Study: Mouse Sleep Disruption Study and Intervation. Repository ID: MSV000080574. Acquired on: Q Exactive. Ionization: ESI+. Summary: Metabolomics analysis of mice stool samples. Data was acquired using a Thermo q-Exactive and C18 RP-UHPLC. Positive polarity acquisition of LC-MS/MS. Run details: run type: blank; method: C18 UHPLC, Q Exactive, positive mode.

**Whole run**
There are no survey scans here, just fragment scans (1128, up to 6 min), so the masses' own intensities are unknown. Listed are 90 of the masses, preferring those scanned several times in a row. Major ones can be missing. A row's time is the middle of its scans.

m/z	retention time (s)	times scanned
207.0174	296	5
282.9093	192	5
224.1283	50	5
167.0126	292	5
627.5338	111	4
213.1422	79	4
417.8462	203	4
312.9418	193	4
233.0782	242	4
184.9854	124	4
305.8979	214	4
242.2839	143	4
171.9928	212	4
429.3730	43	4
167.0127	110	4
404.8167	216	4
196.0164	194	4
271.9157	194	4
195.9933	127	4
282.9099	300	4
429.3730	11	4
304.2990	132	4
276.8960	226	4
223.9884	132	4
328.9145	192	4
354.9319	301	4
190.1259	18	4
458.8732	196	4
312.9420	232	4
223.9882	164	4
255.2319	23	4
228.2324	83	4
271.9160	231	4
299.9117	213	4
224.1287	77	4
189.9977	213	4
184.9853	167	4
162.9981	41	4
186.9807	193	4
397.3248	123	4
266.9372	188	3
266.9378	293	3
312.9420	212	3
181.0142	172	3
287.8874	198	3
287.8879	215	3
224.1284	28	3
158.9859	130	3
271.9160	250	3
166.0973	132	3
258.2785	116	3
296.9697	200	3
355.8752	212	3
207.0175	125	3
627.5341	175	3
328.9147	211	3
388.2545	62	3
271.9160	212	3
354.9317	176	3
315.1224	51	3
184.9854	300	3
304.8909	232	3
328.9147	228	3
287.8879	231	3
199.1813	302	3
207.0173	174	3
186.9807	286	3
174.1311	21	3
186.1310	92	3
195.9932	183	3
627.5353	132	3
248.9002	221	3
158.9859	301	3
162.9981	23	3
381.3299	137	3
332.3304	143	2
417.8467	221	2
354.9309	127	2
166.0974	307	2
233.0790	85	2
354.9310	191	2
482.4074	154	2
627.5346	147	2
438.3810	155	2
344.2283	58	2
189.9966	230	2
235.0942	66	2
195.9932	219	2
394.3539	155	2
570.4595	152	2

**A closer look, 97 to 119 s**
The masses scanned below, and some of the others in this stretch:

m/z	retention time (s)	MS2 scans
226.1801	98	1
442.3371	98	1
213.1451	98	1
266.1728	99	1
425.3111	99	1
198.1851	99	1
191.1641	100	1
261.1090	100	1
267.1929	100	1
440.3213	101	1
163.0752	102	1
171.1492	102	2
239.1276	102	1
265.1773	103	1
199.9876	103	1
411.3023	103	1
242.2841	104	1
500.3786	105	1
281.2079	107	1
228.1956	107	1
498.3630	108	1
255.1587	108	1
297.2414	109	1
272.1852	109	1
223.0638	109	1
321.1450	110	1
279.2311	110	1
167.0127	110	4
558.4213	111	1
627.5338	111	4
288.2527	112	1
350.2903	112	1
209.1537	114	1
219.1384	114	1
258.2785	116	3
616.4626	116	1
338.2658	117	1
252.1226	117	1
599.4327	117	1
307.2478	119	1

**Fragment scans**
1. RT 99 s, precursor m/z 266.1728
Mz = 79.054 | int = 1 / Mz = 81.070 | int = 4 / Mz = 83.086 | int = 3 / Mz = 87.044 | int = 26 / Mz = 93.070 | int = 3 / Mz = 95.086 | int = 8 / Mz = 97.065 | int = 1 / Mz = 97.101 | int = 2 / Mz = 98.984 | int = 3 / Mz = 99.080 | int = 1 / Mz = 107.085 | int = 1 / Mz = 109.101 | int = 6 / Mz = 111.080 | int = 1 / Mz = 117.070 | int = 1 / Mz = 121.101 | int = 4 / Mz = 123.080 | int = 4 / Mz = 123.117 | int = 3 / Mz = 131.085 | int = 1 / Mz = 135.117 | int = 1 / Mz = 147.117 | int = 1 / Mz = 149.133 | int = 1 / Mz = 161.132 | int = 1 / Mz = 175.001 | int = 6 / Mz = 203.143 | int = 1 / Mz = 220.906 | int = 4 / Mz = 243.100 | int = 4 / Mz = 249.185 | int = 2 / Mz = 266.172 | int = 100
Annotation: Ion formula probably C13H25NNaO3+. Another ion of the same compound would help confirm this. (p = 0.79).
Fragment ions: 81.070: C6H9+ | 83.086: C6H11+ | 87.044: C4H7O2+ | 93.070: C7H9+ | 95.086: C7H11+ | 97.101: C7H13+ | 99.080: C6H11O+ | 107.085: C8H11+ | 109.101: C8H13+ | 121.101: C9H13+ | 123.080: C8H11O+ | 123.117: C9H15+ | 131.085: C10H11+ | 135.117: C10H15+ | 147.117: C11H15+ | 149.133: C11H17+ | 266.172: C13H25NNaO3+ (precursor)

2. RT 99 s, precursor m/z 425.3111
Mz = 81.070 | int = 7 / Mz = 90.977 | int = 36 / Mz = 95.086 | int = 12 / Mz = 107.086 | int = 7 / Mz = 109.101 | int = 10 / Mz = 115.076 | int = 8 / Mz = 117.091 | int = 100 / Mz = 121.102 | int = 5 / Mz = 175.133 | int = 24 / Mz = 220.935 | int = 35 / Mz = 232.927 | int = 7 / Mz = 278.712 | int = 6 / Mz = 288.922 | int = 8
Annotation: Likely PPG (7), CC(O)COC(C)COC(C)COC(C)COC(C)COC(C)COC(C)CO (C21H44O8, [M+H]+). (p = 0.76). Class: Organooxygen compounds.
Chance of each structure for C21H44O8 [M+H]+: 76% PPG (7), CC(O)COC(C)COC(C)COC(C)COC(C)COC(C)COC(C)CO | 4% CC(O)COCC(C)OCC(C)OCC(C)OCC(C)OCC(C)OCC(C)O | 20% not listed
Fragment ions: 81.070: C6H9+ | 95.086: C7H11+ | 107.086: C8H11+ | 109.101: C8H13+ | 115.076: C6H11O2+ | 117.091: C6H13O2+ | 121.102: C9H13+ | 175.133: C9H19O3+

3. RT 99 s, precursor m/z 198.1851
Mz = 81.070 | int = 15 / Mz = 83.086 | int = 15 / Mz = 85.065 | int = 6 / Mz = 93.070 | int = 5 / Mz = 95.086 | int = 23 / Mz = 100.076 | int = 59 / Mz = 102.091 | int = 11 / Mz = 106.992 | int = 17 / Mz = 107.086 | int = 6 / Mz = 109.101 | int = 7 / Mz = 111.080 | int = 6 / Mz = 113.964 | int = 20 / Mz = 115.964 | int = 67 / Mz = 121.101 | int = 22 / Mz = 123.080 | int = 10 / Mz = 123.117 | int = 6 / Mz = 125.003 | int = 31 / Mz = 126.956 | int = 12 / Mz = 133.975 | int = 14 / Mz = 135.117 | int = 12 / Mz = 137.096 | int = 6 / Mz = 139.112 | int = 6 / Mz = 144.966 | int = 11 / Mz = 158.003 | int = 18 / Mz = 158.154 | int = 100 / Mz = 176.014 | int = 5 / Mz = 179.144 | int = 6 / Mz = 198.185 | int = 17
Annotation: Likely formula C12H23NO ([M+H]+, ion C12H24NO+). (p = 0.80).
Chance of each structure: 26% Azacyclotridecan-2-one, O=C1CCCCCCCCCCCN1 as [M+H]+ | 4% 3-hydroxydodecanamide, CCCCCCCCCC(O)CC(N)=O as [M+H-H2O]+ | 70% not listed
Fragment ions: 81.070: C6H9+ | 83.086: C6H11+ | 85.065: C5H9O+ | 93.070: C7H9+ | 95.086: C7H11+ | 100.076: C5H10NO+ | 102.091: C5H12NO+ | 107.086: C8H11+ | 109.101: C8H13+ | 111.080: C7H11O+ | 121.101: C9H13+ | 123.117: C9H15+ | 135.117: C10H15+ | 139.112: C9H15O+ | 158.154: C9H20NO+ | 198.185: C12H24NO+ (precursor)

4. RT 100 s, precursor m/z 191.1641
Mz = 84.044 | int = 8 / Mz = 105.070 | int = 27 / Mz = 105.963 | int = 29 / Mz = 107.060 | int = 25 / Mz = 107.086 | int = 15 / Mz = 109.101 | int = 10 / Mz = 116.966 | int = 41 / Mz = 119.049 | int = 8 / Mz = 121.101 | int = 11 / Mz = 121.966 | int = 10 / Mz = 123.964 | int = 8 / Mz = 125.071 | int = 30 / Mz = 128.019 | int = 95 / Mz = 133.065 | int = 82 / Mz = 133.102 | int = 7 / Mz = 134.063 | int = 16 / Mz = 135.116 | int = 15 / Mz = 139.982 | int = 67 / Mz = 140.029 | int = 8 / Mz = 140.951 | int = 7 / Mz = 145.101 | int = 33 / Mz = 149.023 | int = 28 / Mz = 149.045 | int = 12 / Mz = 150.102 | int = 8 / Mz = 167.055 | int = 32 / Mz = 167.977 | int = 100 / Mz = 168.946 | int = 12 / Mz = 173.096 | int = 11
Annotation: Ion formula probably C10H23O3+. The call may need more than this one scan. Some main peaks are unassigned, so the spectrum may be mixed.

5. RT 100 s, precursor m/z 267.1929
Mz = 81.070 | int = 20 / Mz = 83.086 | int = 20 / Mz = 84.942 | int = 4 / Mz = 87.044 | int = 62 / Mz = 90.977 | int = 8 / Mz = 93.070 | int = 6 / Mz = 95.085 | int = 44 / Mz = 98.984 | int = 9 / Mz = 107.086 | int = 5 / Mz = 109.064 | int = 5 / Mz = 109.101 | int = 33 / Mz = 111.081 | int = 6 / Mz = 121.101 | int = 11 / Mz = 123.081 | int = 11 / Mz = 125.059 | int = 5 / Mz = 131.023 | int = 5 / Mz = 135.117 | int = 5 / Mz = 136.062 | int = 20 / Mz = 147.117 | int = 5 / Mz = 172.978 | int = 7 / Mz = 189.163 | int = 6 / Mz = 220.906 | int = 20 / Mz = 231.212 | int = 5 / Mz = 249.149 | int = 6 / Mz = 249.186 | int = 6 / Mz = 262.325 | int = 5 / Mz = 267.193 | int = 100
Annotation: Formula candidates: C14H28NaO3+, score 0.08. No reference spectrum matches.

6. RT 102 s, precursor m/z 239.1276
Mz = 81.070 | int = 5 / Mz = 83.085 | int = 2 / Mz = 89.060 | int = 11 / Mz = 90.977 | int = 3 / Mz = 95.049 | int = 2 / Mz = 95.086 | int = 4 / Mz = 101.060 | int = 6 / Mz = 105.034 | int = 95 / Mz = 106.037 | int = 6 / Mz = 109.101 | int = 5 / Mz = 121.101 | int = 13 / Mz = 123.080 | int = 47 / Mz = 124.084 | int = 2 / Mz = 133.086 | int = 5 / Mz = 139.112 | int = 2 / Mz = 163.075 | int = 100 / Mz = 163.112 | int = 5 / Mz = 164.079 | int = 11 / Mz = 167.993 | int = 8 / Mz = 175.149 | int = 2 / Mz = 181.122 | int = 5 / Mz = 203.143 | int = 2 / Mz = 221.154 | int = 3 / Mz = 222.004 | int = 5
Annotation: Ion formula probably C13H19O4+. The call may need more than this one scan. (p = 0.58).
Fragment ions: 81.070: C6H9+ | 89.060: C4H9O2+ | 95.086: C7H11+ | 101.060: C5H9O2+ | 105.034: C7H5O+ | 109.101: C8H13+ | 121.101: C9H13+ | 123.080: C8H11O+ | 133.086: C6H13O3+ | 163.075: C10H11O2+ | 163.112: C11H15O+ | 181.122: C11H17O2+

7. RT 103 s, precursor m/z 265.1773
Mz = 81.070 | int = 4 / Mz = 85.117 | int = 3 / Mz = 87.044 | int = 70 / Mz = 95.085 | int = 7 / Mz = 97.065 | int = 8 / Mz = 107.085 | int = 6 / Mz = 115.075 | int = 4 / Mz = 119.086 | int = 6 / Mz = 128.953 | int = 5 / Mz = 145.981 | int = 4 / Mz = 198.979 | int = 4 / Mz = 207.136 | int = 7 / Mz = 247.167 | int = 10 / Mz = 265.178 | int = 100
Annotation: Neutral losses: H2O to 247.167. Formula candidates: C14H26NaO3+, score 0.20. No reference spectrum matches.

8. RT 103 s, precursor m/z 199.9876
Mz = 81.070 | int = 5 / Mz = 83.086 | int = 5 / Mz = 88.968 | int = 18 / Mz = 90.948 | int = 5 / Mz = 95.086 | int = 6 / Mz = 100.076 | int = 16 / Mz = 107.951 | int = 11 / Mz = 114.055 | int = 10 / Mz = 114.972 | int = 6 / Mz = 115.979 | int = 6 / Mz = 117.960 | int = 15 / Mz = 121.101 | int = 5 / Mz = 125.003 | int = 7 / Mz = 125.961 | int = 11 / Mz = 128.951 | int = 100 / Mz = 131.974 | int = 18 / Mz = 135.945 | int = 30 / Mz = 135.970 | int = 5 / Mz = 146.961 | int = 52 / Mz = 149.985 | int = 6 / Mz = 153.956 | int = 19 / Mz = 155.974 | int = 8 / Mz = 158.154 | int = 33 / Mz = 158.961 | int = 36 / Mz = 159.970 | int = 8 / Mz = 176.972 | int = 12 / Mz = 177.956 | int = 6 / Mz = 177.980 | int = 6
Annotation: Reads as inorganic or metal-containing ion. (p = 0.80)

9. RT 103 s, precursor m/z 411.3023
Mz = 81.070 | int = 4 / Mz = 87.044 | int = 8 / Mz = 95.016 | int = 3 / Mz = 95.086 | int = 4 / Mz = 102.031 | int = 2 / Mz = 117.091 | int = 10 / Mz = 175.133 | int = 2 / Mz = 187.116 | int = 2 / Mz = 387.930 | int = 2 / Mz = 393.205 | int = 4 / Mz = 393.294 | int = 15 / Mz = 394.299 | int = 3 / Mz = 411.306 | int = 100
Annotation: Neutral losses: H2O to 393.294. Formula candidates: C24H44O3P+, score 0.12; C23H43N2O2S+, score 0.10. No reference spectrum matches.

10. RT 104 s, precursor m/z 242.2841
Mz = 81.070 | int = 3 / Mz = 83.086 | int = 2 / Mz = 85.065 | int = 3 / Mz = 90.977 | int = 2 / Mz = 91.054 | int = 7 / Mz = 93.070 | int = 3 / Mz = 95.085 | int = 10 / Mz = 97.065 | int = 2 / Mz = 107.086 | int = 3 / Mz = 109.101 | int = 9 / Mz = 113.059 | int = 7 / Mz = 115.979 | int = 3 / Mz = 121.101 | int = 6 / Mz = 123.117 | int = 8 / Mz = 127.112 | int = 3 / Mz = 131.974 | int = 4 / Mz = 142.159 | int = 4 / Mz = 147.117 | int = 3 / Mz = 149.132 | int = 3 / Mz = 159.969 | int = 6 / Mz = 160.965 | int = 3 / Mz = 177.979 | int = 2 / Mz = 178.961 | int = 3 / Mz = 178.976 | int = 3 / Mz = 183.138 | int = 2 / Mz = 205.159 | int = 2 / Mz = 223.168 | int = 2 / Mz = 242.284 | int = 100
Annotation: Composition C16H36N+; not identified further.

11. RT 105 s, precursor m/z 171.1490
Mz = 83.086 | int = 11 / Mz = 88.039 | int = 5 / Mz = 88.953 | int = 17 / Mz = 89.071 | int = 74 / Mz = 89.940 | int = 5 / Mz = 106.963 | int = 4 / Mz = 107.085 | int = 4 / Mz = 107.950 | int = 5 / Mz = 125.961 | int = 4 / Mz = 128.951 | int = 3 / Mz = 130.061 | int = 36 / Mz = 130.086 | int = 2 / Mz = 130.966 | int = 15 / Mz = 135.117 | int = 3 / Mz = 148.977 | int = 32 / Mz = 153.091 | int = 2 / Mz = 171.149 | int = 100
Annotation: Likely formula C9H18N2O ([M+H]+, ion C9H19N2O+).

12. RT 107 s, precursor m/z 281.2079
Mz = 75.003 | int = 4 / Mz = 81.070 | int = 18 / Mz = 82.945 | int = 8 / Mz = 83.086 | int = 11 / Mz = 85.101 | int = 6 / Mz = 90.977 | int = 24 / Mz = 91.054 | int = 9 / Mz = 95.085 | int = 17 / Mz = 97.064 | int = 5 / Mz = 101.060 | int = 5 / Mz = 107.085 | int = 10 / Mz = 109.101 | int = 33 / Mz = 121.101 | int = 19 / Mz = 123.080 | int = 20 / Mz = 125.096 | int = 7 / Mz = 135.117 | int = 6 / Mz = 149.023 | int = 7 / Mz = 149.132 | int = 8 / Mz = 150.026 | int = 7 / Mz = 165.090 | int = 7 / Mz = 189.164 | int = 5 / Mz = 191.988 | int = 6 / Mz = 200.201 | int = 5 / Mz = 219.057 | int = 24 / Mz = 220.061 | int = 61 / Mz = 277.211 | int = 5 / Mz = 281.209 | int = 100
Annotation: No formula scored well. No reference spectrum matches.

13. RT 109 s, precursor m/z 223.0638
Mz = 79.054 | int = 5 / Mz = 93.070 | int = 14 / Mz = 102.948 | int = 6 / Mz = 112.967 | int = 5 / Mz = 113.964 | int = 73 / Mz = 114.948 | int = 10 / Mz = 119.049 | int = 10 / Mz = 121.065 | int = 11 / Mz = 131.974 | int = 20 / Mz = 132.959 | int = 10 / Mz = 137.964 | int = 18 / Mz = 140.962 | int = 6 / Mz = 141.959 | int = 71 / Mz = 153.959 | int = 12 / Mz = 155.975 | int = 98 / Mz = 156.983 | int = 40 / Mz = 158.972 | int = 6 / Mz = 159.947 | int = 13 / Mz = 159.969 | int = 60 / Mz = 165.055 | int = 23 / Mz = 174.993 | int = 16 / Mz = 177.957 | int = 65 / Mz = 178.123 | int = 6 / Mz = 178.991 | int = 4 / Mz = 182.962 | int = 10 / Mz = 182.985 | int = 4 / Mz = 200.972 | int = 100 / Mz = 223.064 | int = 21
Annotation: Reads as inorganic or metal-containing ion. (p = 0.80)

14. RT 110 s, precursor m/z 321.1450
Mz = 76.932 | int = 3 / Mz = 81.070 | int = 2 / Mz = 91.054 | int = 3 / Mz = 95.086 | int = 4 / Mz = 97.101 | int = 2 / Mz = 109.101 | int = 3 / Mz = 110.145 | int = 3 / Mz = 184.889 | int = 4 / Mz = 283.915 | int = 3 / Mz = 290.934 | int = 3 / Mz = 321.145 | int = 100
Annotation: Ion formula probably C16H21N2O5+. Another ion of the same compound would help confirm this. (p = 0.61).
Fragment ions: 81.070: C6H9+ | 91.054: C7H7+ | 95.086: C7H11+ | 97.101: C7H13+ | 109.101: C8H13+ | 321.145: C16H21N2O5+ (precursor)

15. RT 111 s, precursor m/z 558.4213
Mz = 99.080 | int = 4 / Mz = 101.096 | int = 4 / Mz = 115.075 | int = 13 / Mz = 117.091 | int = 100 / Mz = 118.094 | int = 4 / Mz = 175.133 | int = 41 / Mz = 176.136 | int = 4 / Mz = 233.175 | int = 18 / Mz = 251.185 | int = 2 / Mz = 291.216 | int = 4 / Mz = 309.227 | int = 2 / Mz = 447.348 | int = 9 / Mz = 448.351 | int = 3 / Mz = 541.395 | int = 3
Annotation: Tentatively PPG (9), CC(O)COC(C)COC(C)COC(C)COC(C)COC(C)COC(C)COC(C)COC(C)CO or a related isomer (C27H56O10, [M+NH4]+). (p = 0.66). Class: Organooxygen compounds.
Chance of each structure for C27H56O10 [M+NH4]+: 42% PPG (9), CC(O)COC(C)COC(C)COC(C)COC(C)COC(C)COC(C)COC(C)COC(C)CO | 58% not listed
Fragment ions: 99.080: C6H11O+ | 101.096: C6H13O+ | 115.075: C6H11O2+ | 117.091: C6H13O2+ | 175.133: C9H19O3+ | 233.175: C12H25O4+

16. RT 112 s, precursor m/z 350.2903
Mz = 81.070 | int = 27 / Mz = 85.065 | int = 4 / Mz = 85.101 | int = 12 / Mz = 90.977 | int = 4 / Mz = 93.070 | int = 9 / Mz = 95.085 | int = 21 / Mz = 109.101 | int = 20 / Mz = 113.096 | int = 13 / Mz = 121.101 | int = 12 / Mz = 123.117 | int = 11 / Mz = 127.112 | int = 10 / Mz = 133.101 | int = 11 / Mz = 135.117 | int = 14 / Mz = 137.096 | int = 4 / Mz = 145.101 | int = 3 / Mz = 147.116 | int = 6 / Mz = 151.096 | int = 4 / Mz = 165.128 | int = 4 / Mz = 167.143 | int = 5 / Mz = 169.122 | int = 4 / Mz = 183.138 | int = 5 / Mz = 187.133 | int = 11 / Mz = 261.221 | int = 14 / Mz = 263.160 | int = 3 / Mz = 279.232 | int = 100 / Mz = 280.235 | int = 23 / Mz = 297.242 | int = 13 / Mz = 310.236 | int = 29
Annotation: Likely formula C18H36O5 ([M+NH4]+, ion C18H40NO5+). (p = 0.79). Class: Fatty Acyls.
Fragment ions: 81.070: C6H9+ | 85.101: C6H13+ | 93.070: C7H9+ | 95.085: C7H11+ | 109.101: C8H13+ | 113.096: C7H13O+ | 121.101: C9H13+ | 123.117: C9H15+ | 127.112: C8H15O+ | 133.101: C10H13+ | 135.117: C10H15+ | 137.096: C9H13O+ | 147.116: C11H15+ | 167.143: C11H19O+ | 183.138: C11H19O2+ | 187.133: C10H19O3+ | 261.221: C18H29O+ | 279.232: C18H31O2+ | 297.242: C18H33O3+

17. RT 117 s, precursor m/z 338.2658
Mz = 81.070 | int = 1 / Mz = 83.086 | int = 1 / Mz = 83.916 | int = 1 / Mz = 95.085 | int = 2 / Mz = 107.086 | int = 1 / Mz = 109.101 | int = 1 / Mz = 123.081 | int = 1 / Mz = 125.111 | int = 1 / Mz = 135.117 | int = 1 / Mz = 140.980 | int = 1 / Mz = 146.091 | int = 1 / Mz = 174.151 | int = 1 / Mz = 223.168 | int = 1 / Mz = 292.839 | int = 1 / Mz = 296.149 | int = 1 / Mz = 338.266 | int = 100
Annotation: No formula scored well. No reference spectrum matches.

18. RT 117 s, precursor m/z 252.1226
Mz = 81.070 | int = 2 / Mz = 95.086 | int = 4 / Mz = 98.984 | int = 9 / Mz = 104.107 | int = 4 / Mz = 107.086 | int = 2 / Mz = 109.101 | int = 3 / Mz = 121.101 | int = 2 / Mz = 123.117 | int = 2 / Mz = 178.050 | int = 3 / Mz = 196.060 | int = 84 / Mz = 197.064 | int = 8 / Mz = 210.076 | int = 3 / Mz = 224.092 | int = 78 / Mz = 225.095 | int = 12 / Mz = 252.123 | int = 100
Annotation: Likely CCOC(=O)c1cc(C(=O)OCC)c(C)nc1C (C13H17NO4, [M+H]+). (p = 0.71). Class: Pyridines and derivatives.
Chance of each structure for C13H17NO4 [M+H]+: 71% CCOC(=O)c1cc(C(=O)OCC)c(C)nc1C | 8% diethyl 2-ethylpyridine-3,5-dicarboxylate, CCOC(=O)c1cnc(CC)c(C(=O)OCC)c1 | 21% not listed
Fragment ions: 95.086: C7H11+ | 104.107: C5H14NO+ | 178.050: C9H8NO3+ | 196.060: C9H10NO4+ | 224.092: C11H14NO4+ | 252.123: C13H18NO4+ (precursor)

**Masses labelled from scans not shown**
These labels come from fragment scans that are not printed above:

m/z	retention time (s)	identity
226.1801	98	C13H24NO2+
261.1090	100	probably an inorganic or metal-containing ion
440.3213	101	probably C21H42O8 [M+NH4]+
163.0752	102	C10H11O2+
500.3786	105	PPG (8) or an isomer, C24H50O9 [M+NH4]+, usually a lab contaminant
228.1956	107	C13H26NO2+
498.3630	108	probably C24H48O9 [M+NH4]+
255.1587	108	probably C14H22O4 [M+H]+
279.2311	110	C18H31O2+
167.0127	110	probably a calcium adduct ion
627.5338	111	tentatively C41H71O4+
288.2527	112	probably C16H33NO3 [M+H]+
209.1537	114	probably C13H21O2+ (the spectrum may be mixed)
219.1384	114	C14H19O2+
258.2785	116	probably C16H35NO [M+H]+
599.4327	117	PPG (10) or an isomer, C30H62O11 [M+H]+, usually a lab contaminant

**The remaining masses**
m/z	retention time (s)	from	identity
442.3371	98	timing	probably [M+NH4]+ of the molecule that gives 425.3111 (likely PPG (7)), usually a lab contaminant
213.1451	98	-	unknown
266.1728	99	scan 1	tentatively C13H25NNaO3+
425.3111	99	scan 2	likely PPG (7), C21H44O8 [M+H]+, usually a lab contaminant
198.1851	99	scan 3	probably C12H23NO [M+H]+
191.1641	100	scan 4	tentatively C10H23O3+ (the spectrum may be mixed)
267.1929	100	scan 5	unknown
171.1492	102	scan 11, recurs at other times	probably C9H18N2O [M+H]+ (perhaps background, or a peak's tail)
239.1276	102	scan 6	tentatively C13H19O4+
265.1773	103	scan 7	unknown
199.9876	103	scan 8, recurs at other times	probably an inorganic or metal-containing ion (perhaps background, or a peak's tail)
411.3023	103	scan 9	unknown
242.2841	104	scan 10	probably C16H36N+
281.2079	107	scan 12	unknown
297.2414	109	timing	probably [M+H-2H2O]+ of the molecule that gives 350.2903 (C18H36O5)
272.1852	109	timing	probably [M+NH4]+ of the molecule that gives 255.1587 (C14H22O4)
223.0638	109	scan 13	probably an inorganic or metal-containing ion
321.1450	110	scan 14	tentatively C16H21N2O5+
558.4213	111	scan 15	tentatively PPG (9) or an isomer, C27H56O10 [M+NH4]+, usually a lab contaminant
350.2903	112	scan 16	probably C18H36O5 [M+NH4]+
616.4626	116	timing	probably [M+NH4]+ of the molecule that gives 599.4327 (PPG (10) or an isomer), usually a lab contaminant
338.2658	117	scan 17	unknown
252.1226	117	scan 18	likely CCOC(=O)c1cc(C(=O)OCC)c(C)nc1C, C13H17NO4 [M+H]+
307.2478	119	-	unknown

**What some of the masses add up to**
- At 99 s, 2 masses probably come from one molecule, likely PPG (7) (C21H44O8), usually a lab contaminant: 425.3111 [M+H]+ and 442.3371 [M+NH4]+.
- At 108 s, 2 masses probably come from one molecule, C14H22O4: 255.1587 [M+H]+ and 272.1852 [M+NH4]+.
- At 112 s, 2 masses probably come from one molecule, C18H36O5: 350.2903 [M+NH4]+ and 297.2414 [M+H-2H2O]+.
- At 117 s, 2 masses probably come from one molecule, PPG (10) or an isomer (C30H62O11), usually a lab contaminant: 599.4327 [M+H]+ and 616.4626 [M+NH4]+.